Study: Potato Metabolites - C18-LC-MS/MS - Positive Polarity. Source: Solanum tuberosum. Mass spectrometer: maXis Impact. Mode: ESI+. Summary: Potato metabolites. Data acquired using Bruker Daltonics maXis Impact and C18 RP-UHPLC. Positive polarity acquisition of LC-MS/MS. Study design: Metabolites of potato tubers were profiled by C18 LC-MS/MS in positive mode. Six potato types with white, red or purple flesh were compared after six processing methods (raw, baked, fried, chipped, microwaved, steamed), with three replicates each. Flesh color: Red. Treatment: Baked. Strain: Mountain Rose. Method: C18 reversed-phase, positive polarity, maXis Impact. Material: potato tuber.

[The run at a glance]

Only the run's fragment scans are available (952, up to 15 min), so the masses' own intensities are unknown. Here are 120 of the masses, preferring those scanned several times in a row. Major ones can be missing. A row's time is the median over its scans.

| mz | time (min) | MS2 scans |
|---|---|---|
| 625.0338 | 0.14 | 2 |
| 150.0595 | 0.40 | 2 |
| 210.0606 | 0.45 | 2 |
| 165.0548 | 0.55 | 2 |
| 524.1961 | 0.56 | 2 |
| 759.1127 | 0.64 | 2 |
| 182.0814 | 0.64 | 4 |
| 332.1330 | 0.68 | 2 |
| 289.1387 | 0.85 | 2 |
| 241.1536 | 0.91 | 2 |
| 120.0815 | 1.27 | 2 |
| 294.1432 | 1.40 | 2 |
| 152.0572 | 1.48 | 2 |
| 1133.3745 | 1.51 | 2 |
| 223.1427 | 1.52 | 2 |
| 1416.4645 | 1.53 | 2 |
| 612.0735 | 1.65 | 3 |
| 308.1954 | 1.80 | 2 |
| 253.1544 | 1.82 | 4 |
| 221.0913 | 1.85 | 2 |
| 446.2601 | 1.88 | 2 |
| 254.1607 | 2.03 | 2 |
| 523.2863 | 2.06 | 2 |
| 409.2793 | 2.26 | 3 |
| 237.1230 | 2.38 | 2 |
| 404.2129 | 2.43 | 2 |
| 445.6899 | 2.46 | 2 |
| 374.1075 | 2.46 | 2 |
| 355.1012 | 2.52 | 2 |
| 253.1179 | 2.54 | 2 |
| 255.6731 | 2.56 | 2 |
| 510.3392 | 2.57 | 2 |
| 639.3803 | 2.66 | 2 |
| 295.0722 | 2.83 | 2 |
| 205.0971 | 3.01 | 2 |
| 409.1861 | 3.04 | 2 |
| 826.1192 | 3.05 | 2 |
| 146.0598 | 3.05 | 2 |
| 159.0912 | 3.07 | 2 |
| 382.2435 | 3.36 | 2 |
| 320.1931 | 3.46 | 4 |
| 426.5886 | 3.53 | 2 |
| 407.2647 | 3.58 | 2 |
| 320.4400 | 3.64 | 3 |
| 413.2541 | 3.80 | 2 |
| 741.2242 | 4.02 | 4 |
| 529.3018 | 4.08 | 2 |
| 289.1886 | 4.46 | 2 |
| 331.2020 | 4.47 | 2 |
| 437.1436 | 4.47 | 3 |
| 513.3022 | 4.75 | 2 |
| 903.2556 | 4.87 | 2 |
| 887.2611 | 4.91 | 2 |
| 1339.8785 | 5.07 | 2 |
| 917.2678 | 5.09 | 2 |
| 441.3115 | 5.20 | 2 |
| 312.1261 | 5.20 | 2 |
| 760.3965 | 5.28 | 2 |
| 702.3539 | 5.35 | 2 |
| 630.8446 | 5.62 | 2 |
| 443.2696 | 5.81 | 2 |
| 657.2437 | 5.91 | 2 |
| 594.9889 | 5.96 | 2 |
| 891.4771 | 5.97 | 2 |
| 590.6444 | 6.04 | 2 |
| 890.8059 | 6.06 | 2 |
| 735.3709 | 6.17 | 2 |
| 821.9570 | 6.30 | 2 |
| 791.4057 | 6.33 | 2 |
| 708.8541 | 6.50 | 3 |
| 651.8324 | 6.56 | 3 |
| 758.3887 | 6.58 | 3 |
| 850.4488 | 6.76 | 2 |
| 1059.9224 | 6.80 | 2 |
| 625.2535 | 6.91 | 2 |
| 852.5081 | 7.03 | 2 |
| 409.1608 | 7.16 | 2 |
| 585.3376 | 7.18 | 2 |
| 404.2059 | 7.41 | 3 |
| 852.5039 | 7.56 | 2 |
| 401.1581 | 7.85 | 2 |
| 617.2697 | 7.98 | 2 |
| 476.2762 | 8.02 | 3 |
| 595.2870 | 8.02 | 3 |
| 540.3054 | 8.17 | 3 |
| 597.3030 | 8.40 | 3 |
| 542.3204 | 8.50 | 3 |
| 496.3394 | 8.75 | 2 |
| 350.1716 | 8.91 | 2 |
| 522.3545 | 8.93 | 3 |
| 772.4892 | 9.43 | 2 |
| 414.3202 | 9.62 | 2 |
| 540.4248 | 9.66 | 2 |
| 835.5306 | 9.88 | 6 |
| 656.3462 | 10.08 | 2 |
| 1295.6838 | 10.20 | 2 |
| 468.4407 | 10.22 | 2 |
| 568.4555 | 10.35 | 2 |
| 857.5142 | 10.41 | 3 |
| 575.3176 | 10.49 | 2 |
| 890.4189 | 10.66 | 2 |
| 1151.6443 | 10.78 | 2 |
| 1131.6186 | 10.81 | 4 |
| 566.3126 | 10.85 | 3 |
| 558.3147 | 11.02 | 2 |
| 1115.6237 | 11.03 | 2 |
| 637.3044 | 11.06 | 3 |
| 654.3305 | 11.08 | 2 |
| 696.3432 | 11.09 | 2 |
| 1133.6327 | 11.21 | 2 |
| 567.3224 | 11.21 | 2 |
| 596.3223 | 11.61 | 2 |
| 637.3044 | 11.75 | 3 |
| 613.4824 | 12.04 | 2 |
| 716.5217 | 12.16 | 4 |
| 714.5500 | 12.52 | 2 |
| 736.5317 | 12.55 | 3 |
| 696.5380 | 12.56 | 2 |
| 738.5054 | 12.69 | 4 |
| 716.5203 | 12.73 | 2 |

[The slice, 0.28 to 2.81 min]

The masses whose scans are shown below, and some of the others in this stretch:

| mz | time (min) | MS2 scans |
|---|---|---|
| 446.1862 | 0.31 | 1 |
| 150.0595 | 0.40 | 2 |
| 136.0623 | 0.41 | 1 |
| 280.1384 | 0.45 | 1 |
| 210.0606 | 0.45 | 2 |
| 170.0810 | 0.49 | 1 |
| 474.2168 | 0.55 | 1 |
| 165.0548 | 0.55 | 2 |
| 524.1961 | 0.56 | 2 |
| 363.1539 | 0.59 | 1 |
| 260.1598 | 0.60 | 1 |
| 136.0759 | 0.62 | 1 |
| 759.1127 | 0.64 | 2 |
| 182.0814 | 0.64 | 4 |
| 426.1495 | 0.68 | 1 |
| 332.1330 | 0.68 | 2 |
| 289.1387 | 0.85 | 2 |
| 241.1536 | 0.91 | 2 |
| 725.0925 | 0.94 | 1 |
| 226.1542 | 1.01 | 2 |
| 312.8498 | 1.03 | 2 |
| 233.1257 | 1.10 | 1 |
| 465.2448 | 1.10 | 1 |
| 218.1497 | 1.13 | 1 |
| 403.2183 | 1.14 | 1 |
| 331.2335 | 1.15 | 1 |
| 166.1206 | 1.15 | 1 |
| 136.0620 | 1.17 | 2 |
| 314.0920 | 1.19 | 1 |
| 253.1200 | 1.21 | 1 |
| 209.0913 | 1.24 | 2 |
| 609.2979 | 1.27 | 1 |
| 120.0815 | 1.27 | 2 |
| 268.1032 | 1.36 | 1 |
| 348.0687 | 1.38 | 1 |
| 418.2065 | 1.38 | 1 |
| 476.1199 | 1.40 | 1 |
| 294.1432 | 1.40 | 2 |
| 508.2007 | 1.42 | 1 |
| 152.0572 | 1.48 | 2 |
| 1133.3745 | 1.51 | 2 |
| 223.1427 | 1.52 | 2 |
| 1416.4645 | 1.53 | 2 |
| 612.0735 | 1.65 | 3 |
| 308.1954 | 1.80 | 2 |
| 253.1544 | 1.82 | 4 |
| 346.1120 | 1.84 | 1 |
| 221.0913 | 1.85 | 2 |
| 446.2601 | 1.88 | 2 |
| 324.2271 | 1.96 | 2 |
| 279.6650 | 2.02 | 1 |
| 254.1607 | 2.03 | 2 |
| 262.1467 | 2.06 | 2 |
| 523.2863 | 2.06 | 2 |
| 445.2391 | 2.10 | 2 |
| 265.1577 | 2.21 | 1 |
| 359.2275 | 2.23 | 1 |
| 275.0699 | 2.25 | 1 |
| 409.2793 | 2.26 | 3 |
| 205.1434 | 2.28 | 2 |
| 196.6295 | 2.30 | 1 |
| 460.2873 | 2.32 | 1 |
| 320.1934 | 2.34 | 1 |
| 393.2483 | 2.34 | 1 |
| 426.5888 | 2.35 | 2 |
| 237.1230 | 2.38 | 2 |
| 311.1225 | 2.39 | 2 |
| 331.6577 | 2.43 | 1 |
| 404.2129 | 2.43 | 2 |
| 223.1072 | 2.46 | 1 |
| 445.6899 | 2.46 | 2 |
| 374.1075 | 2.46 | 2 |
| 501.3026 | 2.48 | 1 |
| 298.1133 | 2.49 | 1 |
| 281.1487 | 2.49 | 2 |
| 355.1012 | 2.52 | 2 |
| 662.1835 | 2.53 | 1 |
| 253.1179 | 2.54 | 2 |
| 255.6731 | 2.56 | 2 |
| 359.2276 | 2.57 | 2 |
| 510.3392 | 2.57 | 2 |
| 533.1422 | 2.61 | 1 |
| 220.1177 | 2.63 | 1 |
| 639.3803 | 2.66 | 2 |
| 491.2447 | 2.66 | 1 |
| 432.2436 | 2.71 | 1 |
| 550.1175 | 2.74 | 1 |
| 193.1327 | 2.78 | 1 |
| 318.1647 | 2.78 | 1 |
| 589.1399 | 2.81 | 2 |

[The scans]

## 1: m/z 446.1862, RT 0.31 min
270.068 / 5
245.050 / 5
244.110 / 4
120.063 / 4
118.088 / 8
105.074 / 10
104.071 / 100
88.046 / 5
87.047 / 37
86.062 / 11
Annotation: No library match. No formula scored well. By mass alone: 118.088 C5H12NO2+, 104.071 C4H10NO2+, 86.062 C4H8NO+.

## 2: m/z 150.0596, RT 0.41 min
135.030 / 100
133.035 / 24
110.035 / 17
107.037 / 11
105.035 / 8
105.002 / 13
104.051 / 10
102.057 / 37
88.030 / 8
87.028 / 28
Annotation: Tentative composition C5H12NO2S+. A better scan would help confirm this. Some main peaks are unassigned, so the spectrum may be mixed.

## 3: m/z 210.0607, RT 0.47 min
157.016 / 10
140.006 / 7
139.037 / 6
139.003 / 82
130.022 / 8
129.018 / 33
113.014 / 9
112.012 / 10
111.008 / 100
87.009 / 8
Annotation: [M+NH4]+ of C6H8O7, probably Citric acid, O=C(O)CC(O)(CC(=O)O)C(=O)O. Estimated probability 0.77. Class: Carboxylic acids and derivatives.
Candidates for C6H8O7 [M+NH4]+, with the chance of each:
  Citric acid, O=C(O)CC(O)(CC(=O)O)C(=O)O, p=0.77
  not listed, p=0.23
Fragment ions:
  87.009 = C3H3O3+
  111.008 = C5H3O3+
  129.018 = C5H5O4+

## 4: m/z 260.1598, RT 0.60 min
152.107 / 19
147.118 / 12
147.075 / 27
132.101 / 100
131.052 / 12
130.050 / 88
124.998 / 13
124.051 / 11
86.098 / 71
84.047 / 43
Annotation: Likely formula C11H21N3O4 ([M+H]+, ion C11H22N3O4+). Estimated probability 0.81. Class: Carboxylic acids and derivatives.
Fragment ions:
  86.098 = C5H12N+
  124.051 = C5H6N3O+
  124.998 = C4HN2O3+
  130.050 = C5H8NO3+
  132.101 = C6H14NO2+
  147.075 = C5H11N2O3+
  152.107 = C9H14NO+

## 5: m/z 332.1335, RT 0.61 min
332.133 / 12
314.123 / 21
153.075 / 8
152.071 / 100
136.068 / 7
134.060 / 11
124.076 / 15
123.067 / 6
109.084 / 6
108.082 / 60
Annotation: [M+H]+ of C14H21NO8; a weak lead is Pyridoxine + O-Hex, Cc1ncc(COC2OC(CO)C(O)C(O)C2O)c(CO)c1O or something close to it. Estimated probability 0.67. Class: Pyridines and derivatives.
Candidates for C14H21NO8 [M+H]+, with the chance of each:
  Pyridoxine + O-Hex, Cc1ncc(COC2OC(CO)C(O)C(O)C2O)c(CO)c1O, p=0.24
  Cc1ncc(COCC2OC(O)C(O)C(O)C2O)c(CO)c1O, p=0.06
  Cc1ncc(COC2(CO)OC(CO)C(O)C2O)c(CO)c1O, p=0.04
  not listed, p=0.66
Fragment ions:
  108.082 = C7H10N+
  124.076 = C7H10NO+
  134.060 = C8H8NO+
  152.071 = C8H10NO2+
  314.123 = C14H20NO7+ loss of H2O
  332.133 = C14H22NO8+ precursor

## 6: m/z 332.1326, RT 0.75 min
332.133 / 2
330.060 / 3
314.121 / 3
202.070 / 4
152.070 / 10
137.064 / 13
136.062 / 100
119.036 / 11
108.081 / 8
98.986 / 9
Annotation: Likely formula C14H21NO8 ([M+H]+, ion C14H22NO8+). A better scan would help confirm this. Estimated probability 0.86.
Fragment ions:
  108.081 = C7H10N+
  119.036 = C4H7O4+
  136.062 = C4H10NO4+
  152.070 = C8H10NO2+
  332.133 = C14H22NO8+ precursor

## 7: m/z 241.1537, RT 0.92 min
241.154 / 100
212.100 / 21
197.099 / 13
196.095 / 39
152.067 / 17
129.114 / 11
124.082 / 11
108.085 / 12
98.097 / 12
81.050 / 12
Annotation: Tentative composition C12H21N2O3+. A better scan would help confirm this.

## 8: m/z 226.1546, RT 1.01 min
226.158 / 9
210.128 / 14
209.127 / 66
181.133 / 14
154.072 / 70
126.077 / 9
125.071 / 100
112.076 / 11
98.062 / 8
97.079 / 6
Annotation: Likely formula C11H19N3O2 ([M+H]+, ion C11H20N3O2+). Estimated probability 0.84. Class: Carboxylic acids and derivatives. A better scan would help confirm this.
Candidates for C11H19N3O2 [M+H]+, with the chance of each:
  NCCCCC1NC(=O)C2CCCN2C1=O, p=0.35
  not listed, p=0.65
Fragment ions:
  112.076 = C6H10NO+
  125.071 = C6H9N2O+
  181.133 = C10H17N2O+ loss of CH3NO
  209.127 = C11H17N2O2+ loss of NH3

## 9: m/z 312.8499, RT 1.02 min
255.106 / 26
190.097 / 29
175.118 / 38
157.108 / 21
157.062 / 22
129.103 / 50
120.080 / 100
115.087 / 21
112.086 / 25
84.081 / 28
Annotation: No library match. No formula scored well. By mass alone: 84.081 C5H10N+. Possible markers: 84.081 (lysine or pipecolate immonium).

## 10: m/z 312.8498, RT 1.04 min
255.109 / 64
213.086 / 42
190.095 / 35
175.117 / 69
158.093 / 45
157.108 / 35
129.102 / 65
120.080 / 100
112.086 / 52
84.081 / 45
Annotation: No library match. No formula scored well. By mass alone: 84.081 C5H10N+. Possible markers: 84.081 (lysine or pipecolate immonium).

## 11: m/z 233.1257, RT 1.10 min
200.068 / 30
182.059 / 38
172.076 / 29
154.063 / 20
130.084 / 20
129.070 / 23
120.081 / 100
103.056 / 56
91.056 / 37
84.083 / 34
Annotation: Tentative composition C13H17N2O2+. This ion alone may not settle the call. Some main peaks are unassigned, so the spectrum may be mixed.

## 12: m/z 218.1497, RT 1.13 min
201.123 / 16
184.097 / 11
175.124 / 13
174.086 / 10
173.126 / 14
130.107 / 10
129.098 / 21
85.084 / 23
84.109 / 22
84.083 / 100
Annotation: Tentative composition C9H20N3O3+. Some main peaks are unassigned, so the spectrum may be mixed.

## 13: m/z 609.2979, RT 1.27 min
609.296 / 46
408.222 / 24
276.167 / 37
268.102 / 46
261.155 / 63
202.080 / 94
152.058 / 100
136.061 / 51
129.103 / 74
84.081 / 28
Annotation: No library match. No formula scored well. By mass alone: 84.081 C5H10N+. Possible markers: 84.081 (lysine or pipecolate immonium).

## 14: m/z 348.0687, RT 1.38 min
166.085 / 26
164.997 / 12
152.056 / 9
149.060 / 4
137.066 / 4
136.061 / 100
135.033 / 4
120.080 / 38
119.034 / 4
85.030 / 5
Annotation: Likely formula C10H14N5O7P ([M+H]+, ion C10H15N5O7P+). Estimated probability 0.96.
Candidates for C10H14N5O7P [M+H]+, with the chance of each:
  N=C1N=CN=C2C1N=CN2C1OC(CO)C(O)C1OP(=O)(O)O, p=0.19
  3'-AMP, Nc1ncnc2c1ncn2C1OC(CO)C(OP(=O)(O)O)C1O, p=0.16
  Nc1ncnc2c1ncn2C1OC(CO)C2OP(O)(O)(O)OC21, p=0.03
  not listed, p=0.62
Fragment ions:
  120.080 = C8H10N+

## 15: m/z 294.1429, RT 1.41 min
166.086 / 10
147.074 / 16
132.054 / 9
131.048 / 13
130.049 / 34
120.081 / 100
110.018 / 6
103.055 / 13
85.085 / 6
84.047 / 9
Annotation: Likely formula C14H19N3O4 ([M+H]+, ion C14H20N3O4+). Estimated probability 0.87. Class: Carboxylic acids and derivatives.
Candidates for C14H19N3O4 [M+H]+, with the chance of each:
  Phe-Gln, NC(=O)CCC(NC(=O)C(N)Cc1ccccc1)C(=O)O, p=0.18
  Phenylalanyl-Gamma-glutamate, NC(CCC(=O)NC(=O)C(N)Cc1ccccc1)C(=O)O, p=0.06
  NC(=O)C(Cc1ccccc1)NC(=O)CCC(N)C(=O)O, p=0.04
  not listed, p=0.72
Fragment ions:
  103.055 = C8H7+
  120.081 = C8H10N+
  130.049 = C5H8NO3+
  166.086 = C9H12NO2+

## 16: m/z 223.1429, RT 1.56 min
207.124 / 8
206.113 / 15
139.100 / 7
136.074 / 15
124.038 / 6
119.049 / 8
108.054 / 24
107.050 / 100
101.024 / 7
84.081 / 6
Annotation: Tentative composition C12H19N2O2+. Estimated probability 0.55.
Fragment ions:
  84.081 = C5H10N+
  107.050 = C7H7O+
  119.049 = C8H7O+
  124.038 = C6H6NO2+ loss of C6H13N
  136.074 = C8H10NO+ loss of C4H9NO

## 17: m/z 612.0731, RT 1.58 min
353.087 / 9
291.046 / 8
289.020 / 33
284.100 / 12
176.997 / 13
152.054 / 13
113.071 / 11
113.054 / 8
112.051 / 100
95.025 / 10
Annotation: Likely formula C18H23N5O15P2 ([M+H]+, ion C18H24N5O15P2+). A better scan would help confirm this. Estimated probability 0.73.
Candidates for C18H23N5O15P2 [M+H]+, with the chance of each:
  Nc1ccn(C2OC3COP(=O)(O)OC4C(COP(=O)(O)OC3C2O)OC(n2ccc(=O)[nH]c2=O)C4O)c(=O)n1, p=0.11
  Nc1ccn(C2OC(COP(=O)(O)OC3C(COP(=O)=O)OC(n4ccc(=O)[nH]c4=O)C3O)C(O)C2O)c(=O)n1, p=0.04
  not listed, p=0.85
Fragment ions:
  113.071 = C5H9N2O+

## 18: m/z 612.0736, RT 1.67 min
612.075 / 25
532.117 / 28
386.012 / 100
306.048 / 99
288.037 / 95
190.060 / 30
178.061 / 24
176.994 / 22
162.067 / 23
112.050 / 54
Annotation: Tentative composition C18H24N5O15P2+. Estimated probability 0.55.
Candidates for C18H23N5O15P2 [M+H]+, with the chance of each:
  Nc1ccn(C2OC3COP(=O)(O)OC4C(COP(=O)(O)OC3C2O)OC(n2ccc(=O)[nH]c2=O)C4O)c(=O)n1, p=0.08
  Nc1ccn(C2OC(COP(=O)(O)OC3C(COP(=O)=O)OC(n4ccc(=O)[nH]c4=O)C3O)C(O)C2O)c(=O)n1, p=0.04
  not listed, p=0.88
Fragment ions:
  176.994 = C5H6O5P+
  612.075 = C18H24N5O15P2+ precursor

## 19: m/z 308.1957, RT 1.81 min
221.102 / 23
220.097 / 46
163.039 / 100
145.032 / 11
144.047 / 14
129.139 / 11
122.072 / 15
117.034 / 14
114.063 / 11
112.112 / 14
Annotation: Likely formula C16H25N3O3 ([M+H]+, ion C16H26N3O3+). A better scan would help confirm this. Estimated probability 0.76.
Candidates for C16H25N3O3 [M+H]+, with the chance of each:
  N-caffeoylspermidine, NCCCCNCCCNC(=O)C=Cc1ccc(O)c(O)c1, p=0.28
  NCCCNCCCCNC(=O)C=Cc1ccc(O)c(O)c1 (in silico), p=0.03
  not listed, p=0.69
Fragment ions:
  112.112 = C7H14N+
  117.034 = C8H5O+
  122.072 = C6H8N3+
  129.139 = C7H17N2+
  163.039 = C9H7O3+
  220.097 = C12H14NO3+ loss of C4H12N2

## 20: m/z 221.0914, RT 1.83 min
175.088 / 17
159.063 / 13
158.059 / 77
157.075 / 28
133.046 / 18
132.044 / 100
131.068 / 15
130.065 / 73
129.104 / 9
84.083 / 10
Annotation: [M+H]+ of C11H12N2O3; best candidate, uncertain: Oxindolylalanine, NC(CC1C(=O)Nc2ccccc21)C(=O)O. Estimated probability 0.53.
Candidates for C11H12N2O3 [M+H]+, with the chance of each:
  Oxindolylalanine, NC(CC1C(=O)Nc2ccccc21)C(=O)O, p=0.53
  2-amino-3-(3-hydroxyindol-3-yl)propanoic acid, NC(CC1(O)C=Nc2ccccc21)C(=O)O, p=0.03
  NC1CC2(O)C(O)c3ccccc3N2C1=O (in silico), p=0.03
  not listed, p=0.41
Fragment ions:
  130.065 = C9H8N+ loss of C2H5NO3
  132.044 = C8H6NO+ loss of C3H7NO2
  157.075 = C10H9N2+ loss of CH2O2 + H2O
  158.059 = C10H8NO+ loss of CH5NO2
  175.088 = C10H11N2O+ loss of CH2O2

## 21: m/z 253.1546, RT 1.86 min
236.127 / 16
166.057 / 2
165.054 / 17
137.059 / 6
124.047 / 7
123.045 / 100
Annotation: [M+H]+ of C13H20N2O3, probably N-(4-aminobutyl)-3-(3,4-dihydroxyphenyl)propanimidic acid, NCCCCNC(=O)CCc1ccc(O)c(O)c1. Estimated probability 0.73. Class: Phenols.
Candidates for C13H20N2O3 [M+H]+, with the chance of each:
  N-(4-aminobutyl)-3-(3,4-dihydroxyphenyl)propanimidic acid, NCCCCNC(=O)CCc1ccc(O)c(O)c1, p=0.73
  not listed, p=0.27
Fragment ions:
  123.045 = C7H7O2+ from *Cc1ccc(O)c(O)c1
  137.059 = C8H9O2+ from *CCc1ccc(O)c(O)c1
  165.054 = C9H9O3+ from *C(=O)CCc1ccc(O)c(O)c1
  236.127 = C13H18NO3+ loss of NH3

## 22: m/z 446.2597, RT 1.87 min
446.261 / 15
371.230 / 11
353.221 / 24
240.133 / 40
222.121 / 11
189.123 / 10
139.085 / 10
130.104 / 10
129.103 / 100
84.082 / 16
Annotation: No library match. No formula scored well. Losses from the precursor: C2H5NO2 to 371.230. By mass alone: 84.082 C5H10N+. Possible markers: 84.082 (lysine or pipecolate immonium).

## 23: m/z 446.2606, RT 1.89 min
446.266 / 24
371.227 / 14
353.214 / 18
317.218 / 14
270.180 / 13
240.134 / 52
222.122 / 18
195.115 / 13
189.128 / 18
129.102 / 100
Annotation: Tentative composition C19H36N5O7+. The call may need more than this one scan. Estimated probability 0.62.
Fragment ions:
  189.128 = C13H17O+
  195.115 = C15H15+
  240.134 = C11H18N3O3+
  270.180 = C13H24N3O3+
  317.218 = C14H29N4O4+
  371.227 = C17H31N4O5+ loss of C2H5NO2

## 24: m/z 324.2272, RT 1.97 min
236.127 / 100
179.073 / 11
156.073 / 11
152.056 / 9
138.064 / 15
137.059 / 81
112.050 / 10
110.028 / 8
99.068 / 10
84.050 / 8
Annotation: Likely formula C17H29N3O3 ([M+H]+, ion C17H30N3O3+). A better scan would help confirm this. Estimated probability 0.89.
Candidates for C17H29N3O3 [M+H]+, with the chance of each:
  COc1cc(CCC(=O)NCCCNCCCCN)ccc1O (in silico), p=0.06
  COc1ccc(CCC(=O)NCCCNCCCCN)cc1O (in silico), p=0.03
  COc1cc(CCC(=O)NCCCCNCCCN)ccc1O (in silico), p=0.03
  not listed, p=0.88
Fragment ions:
  112.050 = C4H6N3O+
  137.059 = C8H9O2+
  236.127 = C13H18NO3+ loss of C4H12N2

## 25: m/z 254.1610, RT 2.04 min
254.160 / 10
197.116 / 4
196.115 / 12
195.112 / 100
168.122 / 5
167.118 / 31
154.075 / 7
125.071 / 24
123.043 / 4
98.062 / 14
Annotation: [M+H]+ of C11H19N5O2; a weak lead is Verpacamide A, NC(N)=NCCCC1NC(=O)C2CCCN2C1=O or something close to it. Estimated probability 0.65. Class: Carboxylic acids and derivatives.
Fragment ions:
  98.062 = C5H8NO+
  123.043 = C7H7O2+
  125.071 = C6H9N2O+
  167.118 = C9H15N2O+ loss of C2H5N3O
  254.160 = C11H20N5O2+ precursor

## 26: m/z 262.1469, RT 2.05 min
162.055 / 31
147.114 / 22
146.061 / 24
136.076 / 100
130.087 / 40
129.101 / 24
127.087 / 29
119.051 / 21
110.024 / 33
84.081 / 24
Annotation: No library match. Candidate ion formulas, none certain: C12H24NO3S+ 0.24. By mass alone: 110.024 C5H4NO2+, 84.081 C5H10N+. Possible markers: 84.081 (lysine or pipecolate immonium).

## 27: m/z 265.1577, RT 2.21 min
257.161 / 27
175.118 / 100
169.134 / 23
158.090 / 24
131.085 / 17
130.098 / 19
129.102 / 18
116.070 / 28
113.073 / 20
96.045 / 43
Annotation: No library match. No formula scored well. By mass alone: 116.070 C5H10NO2+.

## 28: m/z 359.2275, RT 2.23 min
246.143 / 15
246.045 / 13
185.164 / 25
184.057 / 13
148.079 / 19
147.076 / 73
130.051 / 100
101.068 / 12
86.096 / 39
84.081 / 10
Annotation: Likely formula C16H30N4O5 ([M+H]+, ion C16H31N4O5+). A better scan would help confirm this. Estimated probability 0.83.
Candidates for C16H30N4O5 [M+H]+, with the chance of each:
  Val-Leu-Gln, CC(C)CC(NC(=O)C(N)C(C)C)C(=O)NC(CCC(N)=O)C(=O)O, p=0.24
  Val-Ile-Gln, CCC(C)C(NC(=O)C(N)C(C)C)C(=O)NC(CCC(N)=O)C(=O)O, p=0.09
  not listed, p=0.67
Fragment ions:
  84.081 = C5H10N+
  86.096 = C5H12N+
  130.051 = C5H8NO3+
  147.076 = C5H11N2O3+
  185.164 = C10H21N2O+
  246.143 = C10H20N3O4+

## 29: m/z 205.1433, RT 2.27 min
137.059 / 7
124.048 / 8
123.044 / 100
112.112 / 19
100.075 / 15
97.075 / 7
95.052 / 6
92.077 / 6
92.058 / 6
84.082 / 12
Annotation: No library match. No formula scored well. By mass alone: 112.112 C7H14N+, 84.082 C5H10N+.

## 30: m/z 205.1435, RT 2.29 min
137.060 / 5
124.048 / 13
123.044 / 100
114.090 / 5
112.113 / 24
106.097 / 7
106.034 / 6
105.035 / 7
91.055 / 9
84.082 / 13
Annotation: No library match. No formula scored well. By mass alone: 112.113 C7H14N+, 84.082 C5H10N+.

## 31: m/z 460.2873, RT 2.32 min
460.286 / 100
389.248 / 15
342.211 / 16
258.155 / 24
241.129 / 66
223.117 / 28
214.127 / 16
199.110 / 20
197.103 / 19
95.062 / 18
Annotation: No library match. No formula scored well. By mass alone: 95.062 C5H7N2+.

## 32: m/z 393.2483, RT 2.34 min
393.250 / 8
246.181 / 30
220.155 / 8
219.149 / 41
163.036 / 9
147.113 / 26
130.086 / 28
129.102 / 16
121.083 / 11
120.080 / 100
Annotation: [M+H]+ of C20H32N4O4; a weak lead is phenylalanylvalyllysine, CC(C)C(NC(=O)C(N)Cc1ccccc1)C(=O)NC(CCCCN)C(=O)O or something close to it. Estimated probability 0.52. Class: Polypeptides.
Candidates for C20H32N4O4 [M+H]+, with the chance of each:
  phenylalanylvalyllysine, CC(C)C(NC(=O)C(N)Cc1ccccc1)C(=O)NC(CCCCN)C(=O)O, p=0.46
  not listed, p=0.54
Fragment ions:
  120.080 = C8H10N+
  130.086 = C6H12NO2+
  147.113 = C6H15N2O2+
  219.149 = C13H19N2O+
  246.181 = C11H24N3O3+
  393.250 = C20H33N4O4+ precursor

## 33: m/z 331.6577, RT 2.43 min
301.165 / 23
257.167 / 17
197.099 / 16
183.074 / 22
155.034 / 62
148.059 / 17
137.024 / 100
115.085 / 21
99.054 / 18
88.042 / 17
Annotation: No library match. No formula scored well.

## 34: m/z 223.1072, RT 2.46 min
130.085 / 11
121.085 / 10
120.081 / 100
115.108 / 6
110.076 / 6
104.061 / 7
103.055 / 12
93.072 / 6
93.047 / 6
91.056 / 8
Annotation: Likely formula C11H14N2O3 ([M+H]+, ion C11H15N2O3+). Estimated probability 0.82. Class: Carboxylic acids and derivatives.
Fragment ions:
  91.056 = C7H7+
  103.055 = C8H7+
  120.081 = C8H10N+
  130.085 = C6H12NO2+ loss of C5H3NO

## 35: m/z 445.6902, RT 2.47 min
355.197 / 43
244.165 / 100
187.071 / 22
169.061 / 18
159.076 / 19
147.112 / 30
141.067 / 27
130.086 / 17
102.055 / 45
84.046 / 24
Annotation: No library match. No formula scored well. By mass alone: 147.112 C6H15N2O2+, 102.055 C4H8NO2+, 84.046 C4H6NO+. Possible markers: 84.046 (glutamate or glutamine fragment).

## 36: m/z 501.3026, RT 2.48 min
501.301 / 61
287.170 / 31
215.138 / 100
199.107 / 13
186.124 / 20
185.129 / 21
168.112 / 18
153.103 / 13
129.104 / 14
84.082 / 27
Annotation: Likely formula C22H40N6O7 ([M+H]+, ion C22H41N6O7+). Estimated probability 0.77.
Fragment ions:
  84.082 = C5H10N+
  153.103 = C8H13N2O+
  168.112 = C8H14N3O+
  185.129 = C9H17N2O2+
  186.124 = C8H16N3O2+
  199.107 = C9H15N2O3+
  215.138 = C10H19N2O3+
  501.301 = C22H41N6O7+ precursor

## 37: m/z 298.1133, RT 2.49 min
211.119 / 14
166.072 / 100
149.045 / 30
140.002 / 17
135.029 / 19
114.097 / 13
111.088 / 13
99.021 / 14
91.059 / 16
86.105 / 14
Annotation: Tentative composition C11H16N5O5+. Estimated probability 0.66. Class: Purine nucleosides.
Fragment ions:
  99.021 = C3H3N2O2+
  166.072 = C6H8N5O+
  211.119 = C9H15N4O2+ loss of C2HNO3

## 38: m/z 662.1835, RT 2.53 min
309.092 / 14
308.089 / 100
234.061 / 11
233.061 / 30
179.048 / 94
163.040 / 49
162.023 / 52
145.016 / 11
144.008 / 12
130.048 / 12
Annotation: Likely formula C26H35N3O15S ([M+H]+, ion C26H36N3O15S+). Estimated probability 0.85. Class: Carboxylic acids and derivatives.
Fragment ions:
  130.048 = C5H8NO3+
  162.023 = C5H8NO3S+
  163.040 = C9H7O3+

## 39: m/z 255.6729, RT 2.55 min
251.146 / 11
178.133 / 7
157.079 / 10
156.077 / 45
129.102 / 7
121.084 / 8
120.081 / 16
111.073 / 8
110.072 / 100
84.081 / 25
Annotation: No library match. No formula scored well.

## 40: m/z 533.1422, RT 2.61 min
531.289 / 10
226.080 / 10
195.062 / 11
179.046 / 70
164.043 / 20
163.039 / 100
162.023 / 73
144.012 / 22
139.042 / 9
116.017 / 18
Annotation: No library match. No formula scored well.

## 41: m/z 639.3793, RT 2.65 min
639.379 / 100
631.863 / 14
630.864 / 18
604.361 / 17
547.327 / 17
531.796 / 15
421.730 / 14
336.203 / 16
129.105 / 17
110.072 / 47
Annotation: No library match. No formula scored well.

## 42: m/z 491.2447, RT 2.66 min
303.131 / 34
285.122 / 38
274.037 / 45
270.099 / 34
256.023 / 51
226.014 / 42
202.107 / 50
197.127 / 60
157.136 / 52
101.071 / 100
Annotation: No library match. No formula scored well. By mass alone: 101.071 C4H9N2O+.

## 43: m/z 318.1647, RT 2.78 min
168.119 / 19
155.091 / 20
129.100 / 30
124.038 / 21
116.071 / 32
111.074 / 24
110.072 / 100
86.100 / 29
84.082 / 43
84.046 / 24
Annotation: Tentative composition C13H24N3O6+. The call may need more than this one scan. Estimated probability 0.76.
Candidates for C13H23N3O6 [M+H]+, with the chance of each:
  Leu-Asp-Ala, CC(C)CC(N)C(=O)NC(CC(=O)O)C(=O)NC(C)C(=O)O, p=0.11
  Ile-Asp-Ala, CCC(C)C(N)C(=O)NC(CC(=O)O)C(=O)NC(C)C(=O)O, p=0.06
  not listed, p=0.83
Fragment ions:
  84.046 = C4H6NO+
  84.082 = C5H10N+
  116.071 = C5H10NO2+
  124.038 = C6H6NO2+

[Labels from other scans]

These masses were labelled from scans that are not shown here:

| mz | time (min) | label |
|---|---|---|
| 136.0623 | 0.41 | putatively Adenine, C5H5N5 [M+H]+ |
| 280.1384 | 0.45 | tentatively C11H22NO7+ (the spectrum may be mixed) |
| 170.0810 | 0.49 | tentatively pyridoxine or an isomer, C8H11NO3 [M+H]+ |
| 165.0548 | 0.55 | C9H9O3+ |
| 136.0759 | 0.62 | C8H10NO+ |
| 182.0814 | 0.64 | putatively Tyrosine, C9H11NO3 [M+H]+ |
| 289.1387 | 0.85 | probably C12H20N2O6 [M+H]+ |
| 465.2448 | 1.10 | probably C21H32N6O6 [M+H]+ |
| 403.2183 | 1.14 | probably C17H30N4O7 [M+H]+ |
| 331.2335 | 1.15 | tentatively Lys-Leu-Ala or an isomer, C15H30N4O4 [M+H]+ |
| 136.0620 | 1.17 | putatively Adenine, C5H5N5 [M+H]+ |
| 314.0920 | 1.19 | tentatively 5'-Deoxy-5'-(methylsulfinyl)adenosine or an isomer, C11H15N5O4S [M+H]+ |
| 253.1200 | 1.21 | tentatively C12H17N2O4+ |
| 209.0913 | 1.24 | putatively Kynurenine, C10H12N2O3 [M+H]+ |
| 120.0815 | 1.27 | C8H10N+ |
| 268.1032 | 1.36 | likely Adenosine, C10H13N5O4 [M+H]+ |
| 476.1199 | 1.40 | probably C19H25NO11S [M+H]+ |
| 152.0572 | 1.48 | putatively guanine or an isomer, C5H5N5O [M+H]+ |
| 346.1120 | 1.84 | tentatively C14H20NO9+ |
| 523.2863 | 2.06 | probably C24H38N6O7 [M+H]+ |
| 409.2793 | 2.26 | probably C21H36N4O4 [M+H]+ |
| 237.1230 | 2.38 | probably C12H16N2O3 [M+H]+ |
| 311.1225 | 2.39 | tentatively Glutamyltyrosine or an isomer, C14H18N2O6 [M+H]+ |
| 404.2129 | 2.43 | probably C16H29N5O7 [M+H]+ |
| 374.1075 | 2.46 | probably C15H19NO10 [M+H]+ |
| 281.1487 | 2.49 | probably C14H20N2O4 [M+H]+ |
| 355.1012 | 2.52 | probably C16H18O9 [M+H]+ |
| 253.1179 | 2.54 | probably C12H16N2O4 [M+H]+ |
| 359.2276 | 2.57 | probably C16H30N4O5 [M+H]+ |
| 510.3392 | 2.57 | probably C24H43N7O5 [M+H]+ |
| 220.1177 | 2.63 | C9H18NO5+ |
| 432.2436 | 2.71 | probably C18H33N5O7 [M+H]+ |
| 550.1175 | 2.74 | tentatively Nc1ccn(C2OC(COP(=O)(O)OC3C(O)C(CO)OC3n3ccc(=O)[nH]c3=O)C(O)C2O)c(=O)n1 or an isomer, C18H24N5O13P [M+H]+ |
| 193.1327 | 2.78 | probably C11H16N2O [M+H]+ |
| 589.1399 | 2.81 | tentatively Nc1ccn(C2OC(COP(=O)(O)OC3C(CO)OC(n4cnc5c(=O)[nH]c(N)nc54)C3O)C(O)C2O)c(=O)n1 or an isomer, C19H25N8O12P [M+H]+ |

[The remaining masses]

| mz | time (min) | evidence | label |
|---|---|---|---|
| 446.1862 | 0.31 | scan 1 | unknown |
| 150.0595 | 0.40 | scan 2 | tentatively C5H12NO2S+ (the spectrum may be mixed) |
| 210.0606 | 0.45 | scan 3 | likely Citric acid, C6H8O7 [M+NH4]+ |
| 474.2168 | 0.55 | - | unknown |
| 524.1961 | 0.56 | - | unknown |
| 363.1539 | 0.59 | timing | probably [2M+H]+ of the molecule that gives 182.0814 (putatively Tyrosine) |
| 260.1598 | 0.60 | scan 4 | probably C11H21N3O4 [M+H]+ |
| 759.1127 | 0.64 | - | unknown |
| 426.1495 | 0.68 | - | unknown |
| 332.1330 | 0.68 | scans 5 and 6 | tentatively Pyridoxine + O-Hex or an isomer, C14H21NO8 [M+H]+ |
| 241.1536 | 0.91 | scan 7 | tentatively C12H21N2O3+ |
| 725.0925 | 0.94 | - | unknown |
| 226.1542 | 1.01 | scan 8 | probably C11H19N3O2 [M+H]+ |
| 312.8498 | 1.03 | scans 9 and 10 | unknown |
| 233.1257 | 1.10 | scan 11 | tentatively C13H17N2O2+ (the spectrum may be mixed) |
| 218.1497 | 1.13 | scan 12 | tentatively C9H20N3O3+ (the spectrum may be mixed) |
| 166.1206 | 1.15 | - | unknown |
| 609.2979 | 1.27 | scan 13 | unknown |
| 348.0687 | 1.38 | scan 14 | probably C10H14N5O7P [M+H]+ |
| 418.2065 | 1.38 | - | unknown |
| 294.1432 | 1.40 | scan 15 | probably C14H19N3O4 [M+H]+ |
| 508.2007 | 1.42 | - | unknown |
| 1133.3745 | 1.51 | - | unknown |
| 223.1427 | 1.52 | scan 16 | tentatively C12H19N2O2+ |
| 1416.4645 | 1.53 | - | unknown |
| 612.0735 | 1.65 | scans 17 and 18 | probably C18H23N5O15P2 [M+H]+ |
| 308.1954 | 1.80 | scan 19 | probably C16H25N3O3 [M+H]+ |
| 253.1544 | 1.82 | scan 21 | likely N-(4-aminobutyl)-3-(3,4-dihydroxyphenyl)propanimidic acid, C13H20N2O3 [M+H]+ |
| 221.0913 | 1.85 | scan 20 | tentatively Oxindolylalanine, C11H12N2O3 [M+H]+ |
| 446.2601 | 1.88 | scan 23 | tentatively C19H36N5O7+ |
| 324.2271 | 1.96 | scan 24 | probably C17H29N3O3 [M+H]+ |
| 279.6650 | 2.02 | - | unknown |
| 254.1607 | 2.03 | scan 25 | tentatively Verpacamide A or an isomer, C11H19N5O2 [M+H]+ |
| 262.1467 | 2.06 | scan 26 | unknown |
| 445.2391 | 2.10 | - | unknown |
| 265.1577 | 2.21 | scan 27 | unknown |
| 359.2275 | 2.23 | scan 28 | probably C16H30N4O5 [M+H]+ |
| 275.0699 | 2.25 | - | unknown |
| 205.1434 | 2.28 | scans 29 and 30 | unknown |
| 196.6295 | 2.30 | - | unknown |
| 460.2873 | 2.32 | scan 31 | unknown |
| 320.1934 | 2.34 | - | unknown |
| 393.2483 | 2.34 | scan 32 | tentatively phenylalanylvalyllysine or an isomer, C20H32N4O4 [M+H]+ |
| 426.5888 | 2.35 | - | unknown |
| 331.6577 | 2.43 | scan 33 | unknown |
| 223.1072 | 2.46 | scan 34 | probably C11H14N2O3 [M+H]+ |
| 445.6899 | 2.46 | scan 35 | unknown |
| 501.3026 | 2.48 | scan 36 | probably C22H40N6O7 [M+H]+ |
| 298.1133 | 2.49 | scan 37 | tentatively C11H16N5O5+ |
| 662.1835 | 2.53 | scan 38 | probably C26H35N3O15S [M+H]+ |
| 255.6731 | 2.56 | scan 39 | unknown |
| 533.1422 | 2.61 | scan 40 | unknown |
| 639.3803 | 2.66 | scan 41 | unknown |
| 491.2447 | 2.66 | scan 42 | unknown |
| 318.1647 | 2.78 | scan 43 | tentatively C13H24N3O6+ |

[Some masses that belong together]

- At 0.64 min, 2 masses probably come from one molecule, putatively Tyrosine (C9H11NO3): 182.0814 [M+H]+ and 363.1539 [2M+H]+.